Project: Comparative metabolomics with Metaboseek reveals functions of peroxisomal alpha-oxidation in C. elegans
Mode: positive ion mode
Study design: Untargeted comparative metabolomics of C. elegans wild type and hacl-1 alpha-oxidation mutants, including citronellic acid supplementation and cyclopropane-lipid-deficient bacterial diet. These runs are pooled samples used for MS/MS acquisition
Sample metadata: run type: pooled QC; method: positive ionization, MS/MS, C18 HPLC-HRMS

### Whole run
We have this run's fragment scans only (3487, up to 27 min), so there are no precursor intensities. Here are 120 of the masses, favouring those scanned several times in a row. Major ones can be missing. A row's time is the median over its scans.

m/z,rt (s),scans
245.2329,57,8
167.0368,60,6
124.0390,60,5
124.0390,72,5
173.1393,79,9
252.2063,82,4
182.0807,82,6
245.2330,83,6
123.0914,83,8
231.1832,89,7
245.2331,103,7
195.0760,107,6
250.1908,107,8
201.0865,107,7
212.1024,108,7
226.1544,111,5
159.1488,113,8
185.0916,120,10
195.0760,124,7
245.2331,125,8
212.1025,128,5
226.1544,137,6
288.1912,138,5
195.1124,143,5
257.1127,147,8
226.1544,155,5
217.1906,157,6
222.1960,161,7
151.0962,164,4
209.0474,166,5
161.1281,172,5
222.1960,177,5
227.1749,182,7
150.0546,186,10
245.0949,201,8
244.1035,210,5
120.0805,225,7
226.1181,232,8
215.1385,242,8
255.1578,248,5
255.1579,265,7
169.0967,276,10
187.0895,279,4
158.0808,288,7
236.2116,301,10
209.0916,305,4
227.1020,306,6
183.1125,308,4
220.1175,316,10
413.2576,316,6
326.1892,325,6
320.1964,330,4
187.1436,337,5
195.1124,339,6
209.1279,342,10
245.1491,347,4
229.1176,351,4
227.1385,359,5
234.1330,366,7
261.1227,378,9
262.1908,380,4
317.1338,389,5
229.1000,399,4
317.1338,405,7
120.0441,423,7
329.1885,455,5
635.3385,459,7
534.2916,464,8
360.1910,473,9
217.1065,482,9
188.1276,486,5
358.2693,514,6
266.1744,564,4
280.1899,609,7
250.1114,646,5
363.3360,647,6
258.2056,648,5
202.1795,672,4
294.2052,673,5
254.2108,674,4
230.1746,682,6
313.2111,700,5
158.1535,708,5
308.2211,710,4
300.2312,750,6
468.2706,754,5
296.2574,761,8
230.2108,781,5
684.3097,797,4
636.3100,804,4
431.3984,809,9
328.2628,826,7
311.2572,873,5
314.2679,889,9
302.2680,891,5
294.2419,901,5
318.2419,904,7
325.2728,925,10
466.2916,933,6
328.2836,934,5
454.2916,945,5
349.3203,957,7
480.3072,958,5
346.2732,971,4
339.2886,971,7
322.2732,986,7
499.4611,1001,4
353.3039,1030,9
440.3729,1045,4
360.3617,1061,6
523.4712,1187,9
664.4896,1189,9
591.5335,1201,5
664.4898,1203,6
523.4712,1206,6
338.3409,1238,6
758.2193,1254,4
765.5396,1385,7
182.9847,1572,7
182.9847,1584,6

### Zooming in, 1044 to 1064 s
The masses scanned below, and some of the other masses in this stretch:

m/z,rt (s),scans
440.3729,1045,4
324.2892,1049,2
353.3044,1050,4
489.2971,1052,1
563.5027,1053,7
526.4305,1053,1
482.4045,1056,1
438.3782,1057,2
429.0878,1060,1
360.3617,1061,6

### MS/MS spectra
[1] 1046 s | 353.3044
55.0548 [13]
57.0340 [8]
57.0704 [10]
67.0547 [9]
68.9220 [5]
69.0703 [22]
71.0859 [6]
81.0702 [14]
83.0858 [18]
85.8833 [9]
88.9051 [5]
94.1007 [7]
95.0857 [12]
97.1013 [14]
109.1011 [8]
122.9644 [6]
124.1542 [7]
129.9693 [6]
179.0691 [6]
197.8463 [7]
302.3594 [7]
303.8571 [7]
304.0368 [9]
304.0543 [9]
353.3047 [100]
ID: Composition C22H41O3+; not identified further. (p = 0.97).
Chance of each structure: 8,9,13-trihydroxydocosanoic acid, CCCCCCCCCC(O)CCCC(O)C(O)CCCCCCC(=O)O as [M+H-2H2O]+ 0.24; Docosanedioate, O=C(O)CCCCCCCCCCCCCCCCCCCCC(=O)O as [M+H-H2O]+ 0.15; not listed 0.61
Fragment ions: 353.3047: C22H41O3+ precursor; 109.1011: C8H13+; 97.1013: C7H13+; 95.0857: C7H11+; 83.0858: C6H11+; 81.0702: C6H9+; 71.0859: C5H11+; 69.0703: C5H9+; 67.0547: C5H7+; 57.0704: C4H9+; 57.0340: C3H5O+; 55.0548: C4H7+

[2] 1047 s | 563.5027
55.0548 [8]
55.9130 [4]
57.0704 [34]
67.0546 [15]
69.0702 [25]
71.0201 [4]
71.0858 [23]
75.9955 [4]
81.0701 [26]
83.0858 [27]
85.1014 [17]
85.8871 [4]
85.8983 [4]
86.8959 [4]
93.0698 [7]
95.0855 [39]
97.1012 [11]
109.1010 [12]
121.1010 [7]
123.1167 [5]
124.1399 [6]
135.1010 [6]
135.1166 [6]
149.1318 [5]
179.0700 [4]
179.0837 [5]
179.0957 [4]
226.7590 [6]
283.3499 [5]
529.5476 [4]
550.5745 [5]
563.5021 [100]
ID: Ion C36H67O4+, likely [M+H-H2O]+ of C36H68O5; structure open. (p = 0.93). Class: Glycerolipids.
Fragment ions: 563.5021: C36H67O4+ precursor; 179.0700: C10H11O3+; 149.1318: C11H17+; 135.1166: C10H15+; 135.1010: C6H15O3+; 123.1167: C9H15+; 121.1010: C9H13+; 109.1010: C8H13+; 97.1012: C7H13+; 95.0855: C7H11+; 93.0698: C7H9+; 85.1014: C6H13+; 83.0858: C6H11+; 81.0701: C6H9+; 71.0858: C5H11+; 69.0702: C5H9+; 67.0546: C5H7+; 57.0704: C4H9+; 55.0548: C4H7+

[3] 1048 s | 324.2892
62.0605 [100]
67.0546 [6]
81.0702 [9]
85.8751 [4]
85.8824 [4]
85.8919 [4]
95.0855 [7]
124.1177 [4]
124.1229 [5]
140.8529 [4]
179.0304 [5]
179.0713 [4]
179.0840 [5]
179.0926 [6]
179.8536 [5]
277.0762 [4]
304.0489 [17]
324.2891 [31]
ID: [M+H]+ of NAE 18:2, C20H37NO2 (rule-based lipid annotation).
Fragment ions: 324.2891: C20H38NO2+ precursor; 95.0855: C7H11+; 81.0702: C6H9+; 67.0546: C5H7+; 62.0605: C2H8NO+

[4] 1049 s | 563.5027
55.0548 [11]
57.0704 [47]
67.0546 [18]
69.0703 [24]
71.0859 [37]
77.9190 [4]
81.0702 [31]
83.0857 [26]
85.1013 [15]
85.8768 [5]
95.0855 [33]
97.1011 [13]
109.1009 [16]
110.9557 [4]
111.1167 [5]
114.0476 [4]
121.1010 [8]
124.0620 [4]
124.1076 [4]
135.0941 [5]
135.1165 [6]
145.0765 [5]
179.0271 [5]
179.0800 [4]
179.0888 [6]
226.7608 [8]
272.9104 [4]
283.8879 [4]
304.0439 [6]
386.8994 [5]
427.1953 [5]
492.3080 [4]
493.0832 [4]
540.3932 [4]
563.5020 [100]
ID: Ion C36H67O4+, likely [M+H-H2O]+ of C36H68O5; structure open. (p = 0.92). Class: Glycerolipids.
Fragment ions: 563.5020: C36H67O4+ precursor; 135.1165: C10H15+; 121.1010: C9H13+; 111.1167: C8H15+; 109.1009: C8H13+; 97.1011: C7H13+; 95.0855: C7H11+; 85.1013: C6H13+; 83.0857: C6H11+; 81.0702: C6H9+; 71.0859: C5H11+; 69.0703: C5H9+; 67.0546: C5H7+; 57.0704: C4H9+; 55.0548: C4H7+

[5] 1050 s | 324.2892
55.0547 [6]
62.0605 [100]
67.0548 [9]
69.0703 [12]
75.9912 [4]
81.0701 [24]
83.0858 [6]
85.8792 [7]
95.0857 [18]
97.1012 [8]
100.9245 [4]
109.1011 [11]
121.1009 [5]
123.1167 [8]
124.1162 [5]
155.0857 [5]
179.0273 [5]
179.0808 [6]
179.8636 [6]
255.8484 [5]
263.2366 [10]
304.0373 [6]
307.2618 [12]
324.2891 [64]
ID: Fragments are those of a N-acylethanolamine. Mass fits NAE 18:2, C20H37NO2, as [M+H]+. Double-bond position and branching are not determined.
Fragment ions: 324.2891: C20H38NO2+ precursor; 307.2618: C20H35O2+ (loss of NH3); 263.2366: C18H31O+ (loss of C2H7NO); 123.1167: C9H15+; 121.1009: C9H13+; 109.1011: C8H13+; 97.1012: C7H13+; 95.0857: C7H11+; 83.0858: C6H11+; 81.0701: C6H9+; 69.0703: C5H9+; 67.0548: C5H7+; 62.0605: C2H8NO+; 55.0547: C4H7+

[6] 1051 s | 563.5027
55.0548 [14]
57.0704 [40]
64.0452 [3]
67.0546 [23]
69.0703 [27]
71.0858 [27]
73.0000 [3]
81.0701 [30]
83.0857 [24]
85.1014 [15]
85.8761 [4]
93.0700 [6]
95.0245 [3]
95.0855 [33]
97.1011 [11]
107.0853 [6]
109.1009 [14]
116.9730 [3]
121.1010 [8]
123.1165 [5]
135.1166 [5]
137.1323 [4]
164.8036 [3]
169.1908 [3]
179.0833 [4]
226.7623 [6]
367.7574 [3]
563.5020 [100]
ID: Ion C36H67O4+, likely [M+H-H2O]+ of C36H68O5; structure open. (p = 0.94). Class: Glycerolipids.
Fragment ions: 563.5020: C36H67O4+ precursor; 137.1323: C10H17+; 135.1166: C10H15+; 123.1165: C9H15+; 121.1010: C9H13+; 109.1009: C8H13+; 107.0853: C8H11+; 97.1011: C7H13+; 95.0855: C7H11+; 93.0700: C7H9+; 85.1014: C6H13+; 83.0857: C6H11+; 81.0701: C6H9+; 71.0858: C5H11+; 69.0703: C5H9+; 67.0546: C5H7+; 57.0704: C4H9+; 55.0548: C4H7+

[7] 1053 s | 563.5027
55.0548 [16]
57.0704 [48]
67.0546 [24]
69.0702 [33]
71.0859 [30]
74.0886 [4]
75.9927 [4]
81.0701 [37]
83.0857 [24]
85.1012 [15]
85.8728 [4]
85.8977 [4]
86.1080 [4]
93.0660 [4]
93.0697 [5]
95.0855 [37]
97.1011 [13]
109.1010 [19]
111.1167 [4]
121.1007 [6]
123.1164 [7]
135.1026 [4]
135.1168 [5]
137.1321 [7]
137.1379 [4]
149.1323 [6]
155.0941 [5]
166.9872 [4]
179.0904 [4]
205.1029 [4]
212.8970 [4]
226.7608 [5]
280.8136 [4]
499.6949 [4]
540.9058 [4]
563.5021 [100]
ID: Ion C36H67O4+, likely [M+H-H2O]+ of C36H68O5; structure open. (p = 0.93). Class: Glycerolipids.
Fragment ions: 563.5021: C36H67O4+ precursor; 149.1323: C11H17+; 137.1321: C10H17+; 135.1168: C10H15+; 123.1164: C9H15+; 121.1007: C9H13+; 111.1167: C8H15+; 109.1010: C8H13+; 97.1011: C7H13+; 95.0855: C7H11+; 93.0697: C7H9+; 85.1012: C6H13+; 83.0857: C6H11+; 81.0701: C6H9+; 71.0859: C5H11+; 69.0702: C5H9+; 67.0546: C5H7+; 57.0704: C4H9+; 55.0548: C4H7+

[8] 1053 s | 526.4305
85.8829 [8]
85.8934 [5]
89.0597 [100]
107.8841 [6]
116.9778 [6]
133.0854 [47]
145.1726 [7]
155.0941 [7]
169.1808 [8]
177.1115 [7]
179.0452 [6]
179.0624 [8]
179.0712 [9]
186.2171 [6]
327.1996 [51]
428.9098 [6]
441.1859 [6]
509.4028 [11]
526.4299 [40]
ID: Ion C27H60NO8+, likely [M+NH4]+ of C27H56O8; structure open. (p = 0.94). Class: Organooxygen compounds.
Chance of each structure for C27H56O8 [M+NH4]+: CCCCCCCCCCCCCOCCOCCOCCOCCOCCOCCOCCO 0.19; CCCCCCCCCCCC(C)OCCOCCOCCOCCOCCOCCOCCO (in silico) 0.10; not listed 0.71
Fragment ions: 526.4299: C27H60NO8+ precursor; 509.4028: C27H57O8+ (loss of NH3)

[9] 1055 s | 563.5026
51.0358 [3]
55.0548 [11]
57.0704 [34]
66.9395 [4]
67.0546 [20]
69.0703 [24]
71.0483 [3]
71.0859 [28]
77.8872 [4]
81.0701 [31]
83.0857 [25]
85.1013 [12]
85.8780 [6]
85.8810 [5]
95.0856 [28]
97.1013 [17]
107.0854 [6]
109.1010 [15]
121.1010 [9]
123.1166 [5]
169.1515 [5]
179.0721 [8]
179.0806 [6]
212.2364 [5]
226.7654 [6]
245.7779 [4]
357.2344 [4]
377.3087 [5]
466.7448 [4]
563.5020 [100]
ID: Ion C36H67O4+, likely [M+H-H2O]+ of C36H68O5; structure open. (p = 0.92). Class: Glycerolipids.
Fragment ions: 563.5020: C36H67O4+ precursor; 123.1166: C9H15+; 121.1010: C9H13+; 109.1010: C8H13+; 107.0854: C8H11+; 97.1013: C7H13+; 95.0856: C7H11+; 85.1013: C6H13+; 83.0857: C6H11+; 81.0701: C6H9+; 71.0859: C5H11+; 71.0483: C4H7O+; 69.0703: C5H9+; 67.0546: C5H7+; 57.0704: C4H9+; 55.0548: C4H7+

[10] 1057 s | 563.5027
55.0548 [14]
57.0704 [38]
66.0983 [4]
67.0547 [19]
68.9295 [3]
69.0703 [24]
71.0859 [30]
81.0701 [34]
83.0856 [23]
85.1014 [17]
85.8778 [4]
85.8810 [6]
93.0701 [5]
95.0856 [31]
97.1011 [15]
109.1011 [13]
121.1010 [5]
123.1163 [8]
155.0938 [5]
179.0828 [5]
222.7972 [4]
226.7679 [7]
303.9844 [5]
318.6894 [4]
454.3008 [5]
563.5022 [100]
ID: Ion C36H67O4+, likely [M+H-H2O]+ of C36H68O5; structure open. (p = 0.93). Class: Glycerolipids.
Fragment ions: 563.5022: C36H67O4+ precursor; 123.1163: C9H15+; 121.1010: C9H13+; 109.1011: C8H13+; 97.1011: C7H13+; 95.0856: C7H11+; 93.0701: C7H9+; 85.1014: C6H13+; 83.0856: C6H11+; 81.0701: C6H9+; 71.0859: C5H11+; 69.0703: C5H9+; 67.0547: C5H7+; 57.0704: C4H9+; 55.0548: C4H7+

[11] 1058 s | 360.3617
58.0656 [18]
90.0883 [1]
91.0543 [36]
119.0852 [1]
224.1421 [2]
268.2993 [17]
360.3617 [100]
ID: Cetalkonium, CCCCCCCCCCCCCCCC[N+](C)(C)Cc1ccccc1 or a close isomer (C25H46N, [M]+). (p = 0.96). Class: Benzene and substituted derivatives.
Fragment ions: 360.3617: C25H46N+ precursor; 268.2993: C18H38N+ (loss of C7H8); 91.0543: C7H7+; 58.0656: C3H8N+

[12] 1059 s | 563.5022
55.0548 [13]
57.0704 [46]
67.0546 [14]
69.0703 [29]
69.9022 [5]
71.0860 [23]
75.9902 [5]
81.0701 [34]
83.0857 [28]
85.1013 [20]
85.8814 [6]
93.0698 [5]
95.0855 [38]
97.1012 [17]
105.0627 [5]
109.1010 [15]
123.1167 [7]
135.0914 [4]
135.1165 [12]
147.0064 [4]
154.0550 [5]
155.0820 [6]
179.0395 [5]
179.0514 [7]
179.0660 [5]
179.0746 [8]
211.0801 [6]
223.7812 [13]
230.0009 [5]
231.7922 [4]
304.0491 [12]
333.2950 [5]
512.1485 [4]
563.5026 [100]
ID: Ion C36H67O4+, likely [M+H-H2O]+ of C36H68O5; structure open. (p = 0.91). Class: Glycerolipids.
Fragment ions: 563.5026: C36H67O4+ precursor; 135.1165: C10H15+; 123.1167: C9H15+; 109.1010: C8H13+; 97.1012: C7H13+; 95.0855: C7H11+; 93.0698: C7H9+; 85.1013: C6H13+; 83.0857: C6H11+; 81.0701: C6H9+; 71.0860: C5H11+; 69.0703: C5H9+; 67.0546: C5H7+; 57.0704: C4H9+; 55.0548: C4H7+

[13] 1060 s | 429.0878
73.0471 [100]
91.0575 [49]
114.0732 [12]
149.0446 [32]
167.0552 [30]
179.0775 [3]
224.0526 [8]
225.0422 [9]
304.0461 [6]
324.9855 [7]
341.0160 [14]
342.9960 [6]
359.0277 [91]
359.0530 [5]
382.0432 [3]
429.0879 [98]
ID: Reads as siloxane background ion. (p = 0.95)

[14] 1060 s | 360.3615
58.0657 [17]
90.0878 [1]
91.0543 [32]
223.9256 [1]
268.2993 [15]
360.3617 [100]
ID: Cetalkonium, CCCCCCCCCCCCCCCC[N+](C)(C)Cc1ccccc1 or a close isomer (C25H46N, [M]+). (p = 0.97). Class: Benzene and substituted derivatives.
Fragment ions: 360.3617: C25H46N+ precursor; 268.2993: C18H38N+ (loss of C7H8); 91.0543: C7H7+; 58.0657: C3H8N+

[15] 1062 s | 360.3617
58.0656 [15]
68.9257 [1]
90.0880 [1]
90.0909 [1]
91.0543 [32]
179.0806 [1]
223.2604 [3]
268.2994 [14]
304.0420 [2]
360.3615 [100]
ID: Composition C25H46N+; not identified further. (p = 0.98). Class: Benzene and substituted derivatives. A better scan would help confirm this.
Fragment ions: 360.3615: C25H46N+ precursor; 268.2994: C18H38N+ (loss of C7H8); 91.0543: C7H7+; 58.0656: C3H8N+

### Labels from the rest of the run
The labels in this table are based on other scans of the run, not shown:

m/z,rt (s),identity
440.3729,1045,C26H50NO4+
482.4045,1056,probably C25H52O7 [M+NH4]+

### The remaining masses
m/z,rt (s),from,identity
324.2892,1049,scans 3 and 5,"NAE 18:2, C20H37NO2 [M+H]+"
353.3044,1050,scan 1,C22H41O3+
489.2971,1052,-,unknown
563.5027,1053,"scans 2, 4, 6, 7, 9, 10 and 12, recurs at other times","probably C36H68O5 [M+H-H2O]+ (perhaps background, or a peak's tail)"
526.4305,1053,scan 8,probably C27H56O8 [M+NH4]+
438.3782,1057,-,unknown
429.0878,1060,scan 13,probably a siloxane background ion
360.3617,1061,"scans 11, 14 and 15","Cetalkonium or an isomer, C25H46N [M]+, usually a lab contaminant"